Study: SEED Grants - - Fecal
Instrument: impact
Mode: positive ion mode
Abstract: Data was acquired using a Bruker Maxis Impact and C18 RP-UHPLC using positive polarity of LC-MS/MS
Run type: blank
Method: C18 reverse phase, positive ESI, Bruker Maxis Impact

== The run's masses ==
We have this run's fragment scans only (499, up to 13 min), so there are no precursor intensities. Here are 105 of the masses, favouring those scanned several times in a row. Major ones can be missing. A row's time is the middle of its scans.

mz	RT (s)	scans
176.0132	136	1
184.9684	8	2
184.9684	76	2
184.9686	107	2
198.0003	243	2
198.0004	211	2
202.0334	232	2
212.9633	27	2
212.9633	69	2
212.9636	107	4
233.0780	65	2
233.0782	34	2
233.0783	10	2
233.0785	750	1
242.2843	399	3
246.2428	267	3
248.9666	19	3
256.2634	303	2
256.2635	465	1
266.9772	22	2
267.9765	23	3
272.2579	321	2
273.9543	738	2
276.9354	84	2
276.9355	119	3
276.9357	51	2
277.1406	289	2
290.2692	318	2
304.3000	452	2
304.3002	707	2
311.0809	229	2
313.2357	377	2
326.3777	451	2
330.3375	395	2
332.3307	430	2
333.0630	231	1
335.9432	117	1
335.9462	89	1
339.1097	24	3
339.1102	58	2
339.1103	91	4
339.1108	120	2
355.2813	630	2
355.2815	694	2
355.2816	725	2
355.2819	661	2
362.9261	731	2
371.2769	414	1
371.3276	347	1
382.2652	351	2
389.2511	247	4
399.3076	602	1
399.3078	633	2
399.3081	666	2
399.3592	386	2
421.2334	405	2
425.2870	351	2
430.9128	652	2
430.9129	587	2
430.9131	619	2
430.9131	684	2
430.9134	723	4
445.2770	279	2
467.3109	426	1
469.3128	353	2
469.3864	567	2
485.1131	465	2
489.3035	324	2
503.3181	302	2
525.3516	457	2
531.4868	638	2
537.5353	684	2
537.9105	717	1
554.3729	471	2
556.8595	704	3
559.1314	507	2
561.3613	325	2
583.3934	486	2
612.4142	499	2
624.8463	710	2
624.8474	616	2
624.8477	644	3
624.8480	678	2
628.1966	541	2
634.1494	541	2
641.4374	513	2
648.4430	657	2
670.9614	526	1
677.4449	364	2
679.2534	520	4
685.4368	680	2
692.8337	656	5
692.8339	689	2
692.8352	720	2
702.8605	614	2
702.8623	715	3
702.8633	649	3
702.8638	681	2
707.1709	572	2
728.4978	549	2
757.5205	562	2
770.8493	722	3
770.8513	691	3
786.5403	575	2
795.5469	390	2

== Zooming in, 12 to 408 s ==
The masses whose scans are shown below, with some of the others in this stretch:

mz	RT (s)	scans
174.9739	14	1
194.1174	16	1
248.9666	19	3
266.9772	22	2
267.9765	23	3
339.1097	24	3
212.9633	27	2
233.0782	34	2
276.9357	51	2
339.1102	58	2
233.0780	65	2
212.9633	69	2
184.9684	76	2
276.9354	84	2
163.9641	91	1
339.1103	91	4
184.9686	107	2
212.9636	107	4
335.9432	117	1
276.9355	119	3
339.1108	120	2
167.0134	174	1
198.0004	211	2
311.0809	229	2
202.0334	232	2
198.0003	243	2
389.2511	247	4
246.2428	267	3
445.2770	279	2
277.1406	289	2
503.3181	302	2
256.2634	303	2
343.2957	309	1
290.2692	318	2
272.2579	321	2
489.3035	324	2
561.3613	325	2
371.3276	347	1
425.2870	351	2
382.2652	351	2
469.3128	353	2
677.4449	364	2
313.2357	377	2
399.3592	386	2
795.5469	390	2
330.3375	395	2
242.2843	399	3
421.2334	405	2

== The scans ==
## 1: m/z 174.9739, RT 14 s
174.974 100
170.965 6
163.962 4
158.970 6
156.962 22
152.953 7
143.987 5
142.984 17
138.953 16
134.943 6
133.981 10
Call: Likely inorganic or metal-containing ion. (p = 0.80)

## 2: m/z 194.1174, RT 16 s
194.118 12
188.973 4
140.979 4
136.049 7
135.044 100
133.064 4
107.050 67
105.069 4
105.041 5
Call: Ion formula C11H16NO2+; adduct and structure open. (p = 1.00).
Fragment ions:
  m/z 194.118 C11H16NO2+ (precursor)
  m/z 135.044 C8H7O2+ (loss of C3H9N)
  m/z 133.064 C9H9O+ (loss of C2H7NO)
  m/z 107.050 C7H7O+ (loss of C4H9NO)
Chance of each structure:
  (4-carboxyphenyl)methyl-trimethylazanium, C[N+](C)(C)Cc1ccc(C(=O)O)cc1 as [M]+ 14%
  2-phenyl-2-(trimethylazaniumyl)acetate, C[N+](C)(C)C(C(=O)[O-])c1ccccc1 as [M+H]+ 3%
  C[N+](C)(C)CC(=O)c1ccc(O)cc1 as [M]+ (in silico) 3%
  not listed 80%

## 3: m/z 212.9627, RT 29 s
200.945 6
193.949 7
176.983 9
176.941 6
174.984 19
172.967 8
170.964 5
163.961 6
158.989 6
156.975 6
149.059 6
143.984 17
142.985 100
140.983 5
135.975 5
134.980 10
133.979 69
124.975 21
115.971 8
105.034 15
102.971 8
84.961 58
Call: Likely inorganic or metal-containing ion. (p = 0.80)

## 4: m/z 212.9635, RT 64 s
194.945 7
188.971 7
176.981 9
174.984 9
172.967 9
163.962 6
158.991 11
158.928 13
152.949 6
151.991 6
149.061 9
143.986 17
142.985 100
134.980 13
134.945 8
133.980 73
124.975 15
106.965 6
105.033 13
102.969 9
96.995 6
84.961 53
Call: Likely inorganic or metal-containing ion. (p = 0.80)

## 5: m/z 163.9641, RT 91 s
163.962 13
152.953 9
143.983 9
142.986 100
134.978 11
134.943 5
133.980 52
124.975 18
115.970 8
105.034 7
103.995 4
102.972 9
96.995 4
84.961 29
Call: Likely inorganic or metal-containing ion. (p = 0.80)

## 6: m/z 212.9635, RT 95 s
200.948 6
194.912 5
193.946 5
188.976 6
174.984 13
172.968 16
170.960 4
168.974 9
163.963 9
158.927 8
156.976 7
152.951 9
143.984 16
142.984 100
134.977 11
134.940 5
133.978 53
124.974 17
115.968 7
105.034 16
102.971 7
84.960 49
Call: Likely inorganic or metal-containing ion. (p = 0.80)

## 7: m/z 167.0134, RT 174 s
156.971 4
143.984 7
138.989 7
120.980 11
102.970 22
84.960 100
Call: Likely inorganic or metal-containing ion. (p = 0.80)

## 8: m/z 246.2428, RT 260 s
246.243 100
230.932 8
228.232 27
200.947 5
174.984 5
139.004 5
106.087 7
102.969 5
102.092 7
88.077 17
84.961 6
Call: Ion formula C14H32NO2+; adduct and structure open. (p = 1.00).
Fragment ions:
  m/z 246.243 C14H32NO2+ (precursor)
  m/z 228.232 C14H30NO+ (loss of H2O)

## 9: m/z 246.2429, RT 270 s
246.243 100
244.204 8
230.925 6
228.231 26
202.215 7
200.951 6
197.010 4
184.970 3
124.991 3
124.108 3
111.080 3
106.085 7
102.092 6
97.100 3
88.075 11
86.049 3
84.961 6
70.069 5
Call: Likely formula C14H31NO2 ([M+H]+, ion C14H32NO2+). (p = 0.91).
Fragment ions:
  m/z 246.243 C14H32NO2+ (precursor)
  m/z 228.231 C14H30NO+ (loss of H2O)
  m/z 202.215 C12H28NO+ (loss of C2H4O)
  m/z 111.080 C7H11O+
  m/z 106.085 C4H12NO2+
  m/z 102.092 C5H12NO+
  m/z 97.100 C7H13+
  m/z 88.075 C4H10NO+
Chance of each structure:
  2-[decyl(2-hydroxyethyl)amino]ethanol, CCCCCCCCCCN(CCO)CCO as [M+H]+ 34%
  Myristic acid, CCCCCCCCCCCCCC(=O)O as [M+NH4]+ 31%
  not listed 35%

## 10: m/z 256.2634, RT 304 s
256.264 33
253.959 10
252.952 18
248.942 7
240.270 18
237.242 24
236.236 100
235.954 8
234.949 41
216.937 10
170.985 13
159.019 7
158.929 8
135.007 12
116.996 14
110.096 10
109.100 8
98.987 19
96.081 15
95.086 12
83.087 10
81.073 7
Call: No confident match or formula.

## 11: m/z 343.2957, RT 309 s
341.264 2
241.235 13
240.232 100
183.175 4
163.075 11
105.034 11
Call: Ion formula C19H39N2O3+; adduct and structure open. (p = 1.00). Class: Carboxylic acids and derivatives.
Fragment ions:
  m/z 240.232 C15H30NO+
  m/z 183.175 C12H23O+
  m/z 163.075 C10H11O2+
  m/z 105.034 C7H5O+

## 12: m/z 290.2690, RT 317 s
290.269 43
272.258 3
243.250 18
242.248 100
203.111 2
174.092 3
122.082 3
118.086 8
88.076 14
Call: Likely formula C16H35NO3 ([M+H]+, ion C16H36NO3+). (p = 0.81). Class: Organonitrogen compounds.
Fragment ions:
  m/z 290.269 C16H36NO3+ (precursor)
  m/z 242.248 C15H32NO+ (loss of CH4O2)
  m/z 118.086 C5H12NO2+
  m/z 88.076 C4H10NO+
Chance of each structure for C16H35NO3 [M+H]+:
  N,N-bis(2-hydroxyethyl)dodecan-1-amine oxide, CCCCCCCCCCCC[N+]([O-])(CCO)CCO 46%
  not listed 54%

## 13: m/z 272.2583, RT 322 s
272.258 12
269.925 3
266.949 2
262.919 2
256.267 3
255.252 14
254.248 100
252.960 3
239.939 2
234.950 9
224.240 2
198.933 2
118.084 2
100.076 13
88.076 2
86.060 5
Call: Likely formula C16H33NO2 ([M+H]+, ion C16H34NO2+). (p = 0.79).
Fragment ions:
  m/z 272.258 C16H34NO2+ (precursor)
  m/z 254.248 C16H32NO+ (loss of H2O)
  m/z 100.076 C5H10NO+
  m/z 86.060 C4H8NO+
Chance of each structure for C16H33NO2 [M+H]+:
  CCCCCCCCCCCCN1CCOC(O)C1 (in silico) 11%
  not listed 89%

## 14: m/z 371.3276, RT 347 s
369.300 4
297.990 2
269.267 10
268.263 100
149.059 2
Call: Ion formula probably C21H43N2O3+. (p = 0.77).
Fragment ions:
  m/z 268.263 C17H34NO+

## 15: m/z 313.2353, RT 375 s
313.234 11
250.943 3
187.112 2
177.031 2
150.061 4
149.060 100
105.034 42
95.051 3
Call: Ion formula probably C18H33O4+. A better scan would help confirm this. (p = 0.89).
Fragment ions:
  m/z 313.234 C18H33O4+ (precursor)
  m/z 149.060 C9H9O2+
  m/z 105.034 C7H5O+

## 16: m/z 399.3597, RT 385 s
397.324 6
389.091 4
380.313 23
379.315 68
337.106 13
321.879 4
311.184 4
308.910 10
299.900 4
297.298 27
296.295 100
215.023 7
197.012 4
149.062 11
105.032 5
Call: Likely pendecamaine, CCCCCCCCCCCCCCCC(=O)NCCC[N+](C)(C)CC(=O)[O-] or a close isomer (C23H46N2O3, [M+H]+).

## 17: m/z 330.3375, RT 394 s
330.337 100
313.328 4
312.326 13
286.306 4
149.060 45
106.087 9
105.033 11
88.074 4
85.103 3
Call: Ion formula C20H44NO2+; adduct and structure open.

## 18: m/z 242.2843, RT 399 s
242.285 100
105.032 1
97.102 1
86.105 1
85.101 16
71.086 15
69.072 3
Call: Ion formula C16H36N+; adduct and structure open. (p = 1.00).
Fragment ions:
  m/z 242.285 C16H36N+ (precursor)
  m/z 97.102 C7H13+
  m/z 85.101 C6H13+
  m/z 71.086 C5H11+
  m/z 69.072 C5H9+

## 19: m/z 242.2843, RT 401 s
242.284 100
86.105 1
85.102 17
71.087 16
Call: Ion formula C16H36N+; adduct and structure open. (p = 1.00).
Fragment ions:
  m/z 242.284 C16H36N+ (precursor)
  m/z 85.102 C6H13+
  m/z 71.087 C5H11+

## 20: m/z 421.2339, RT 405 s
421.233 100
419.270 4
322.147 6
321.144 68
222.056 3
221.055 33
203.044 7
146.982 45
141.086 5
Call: Likely formula C18H39O7P ([M+Na]+, ion C18H39NaO7P+). (p = 1.00). Class: Organic phosphoric acids and derivatives.
Fragment ions:
  m/z 421.233 C18H39NaO7P+ (precursor)
  m/z 321.144 C12H27NaO6P+
  m/z 203.044 C6H13NaO4P+
  m/z 146.982 C2H5NaO4P+
Chance of each structure for C18H39O7P [M+Na]+:
  Tri(butoxyethyl)phosphate, CCCCOCCOP(=O)(OCCOCCCC)OCCOCCCC 17%
  not listed 83%

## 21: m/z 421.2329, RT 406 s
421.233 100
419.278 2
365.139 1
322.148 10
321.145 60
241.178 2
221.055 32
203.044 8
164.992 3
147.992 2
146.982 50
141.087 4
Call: Likely formula C18H39O7P ([M+Na]+, ion C18H39NaO7P+). (p = 1.00). Class: Organic phosphoric acids and derivatives.
Fragment ions:
  m/z 421.233 C18H39NaO7P+ (precursor)
  m/z 321.145 C12H27NaO6P+
  m/z 203.044 C6H13NaO4P+
  m/z 164.992 C2H7NaO5P+
  m/z 146.982 C2H5NaO4P+
  m/z 141.087 C6H14NaO2+
Chance of each structure for C18H39O7P [M+Na]+:
  Tri(butoxyethyl)phosphate, CCCCOCCOP(=O)(OCCOCCCC)OCCOCCCC 17%
  not listed 83%

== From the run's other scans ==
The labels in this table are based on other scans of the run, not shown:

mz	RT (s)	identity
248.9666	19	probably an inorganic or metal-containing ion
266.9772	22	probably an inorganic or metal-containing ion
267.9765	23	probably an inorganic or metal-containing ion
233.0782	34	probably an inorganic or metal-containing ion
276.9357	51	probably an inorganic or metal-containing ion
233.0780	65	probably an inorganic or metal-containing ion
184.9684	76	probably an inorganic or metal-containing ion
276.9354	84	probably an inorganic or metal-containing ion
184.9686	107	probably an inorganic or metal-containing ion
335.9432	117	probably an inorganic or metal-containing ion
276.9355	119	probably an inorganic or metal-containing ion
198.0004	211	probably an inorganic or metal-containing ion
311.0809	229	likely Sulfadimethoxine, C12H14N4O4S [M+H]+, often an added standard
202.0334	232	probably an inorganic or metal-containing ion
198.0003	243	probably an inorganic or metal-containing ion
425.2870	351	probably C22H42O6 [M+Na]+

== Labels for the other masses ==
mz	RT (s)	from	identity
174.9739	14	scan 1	probably an inorganic or metal-containing ion
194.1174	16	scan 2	C11H16NO2+
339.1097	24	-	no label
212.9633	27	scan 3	probably an inorganic or metal-containing ion
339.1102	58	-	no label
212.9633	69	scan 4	probably an inorganic or metal-containing ion
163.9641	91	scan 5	probably an inorganic or metal-containing ion
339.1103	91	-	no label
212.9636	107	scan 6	probably an inorganic or metal-containing ion
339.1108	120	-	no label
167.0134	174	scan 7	probably an inorganic or metal-containing ion
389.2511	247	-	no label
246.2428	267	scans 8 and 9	probably C14H31NO2 [M+H]+
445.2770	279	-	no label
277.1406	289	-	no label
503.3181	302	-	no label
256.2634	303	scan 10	no label
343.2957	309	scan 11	C19H39N2O3+
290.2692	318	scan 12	probably C16H35NO3 [M+H]+
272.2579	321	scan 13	probably C16H33NO2 [M+H]+
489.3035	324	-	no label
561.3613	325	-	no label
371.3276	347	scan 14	tentatively C21H43N2O3+
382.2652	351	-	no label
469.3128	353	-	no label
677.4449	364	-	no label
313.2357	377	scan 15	tentatively C18H33O4+
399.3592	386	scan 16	likely pendecamaine or an isomer, C23H46N2O3 [M+H]+, usually a lab contaminant
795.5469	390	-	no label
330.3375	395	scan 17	probably C20H44NO2+
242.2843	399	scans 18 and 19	C16H36N+
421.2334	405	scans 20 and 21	probably C18H39O7P [M+Na]+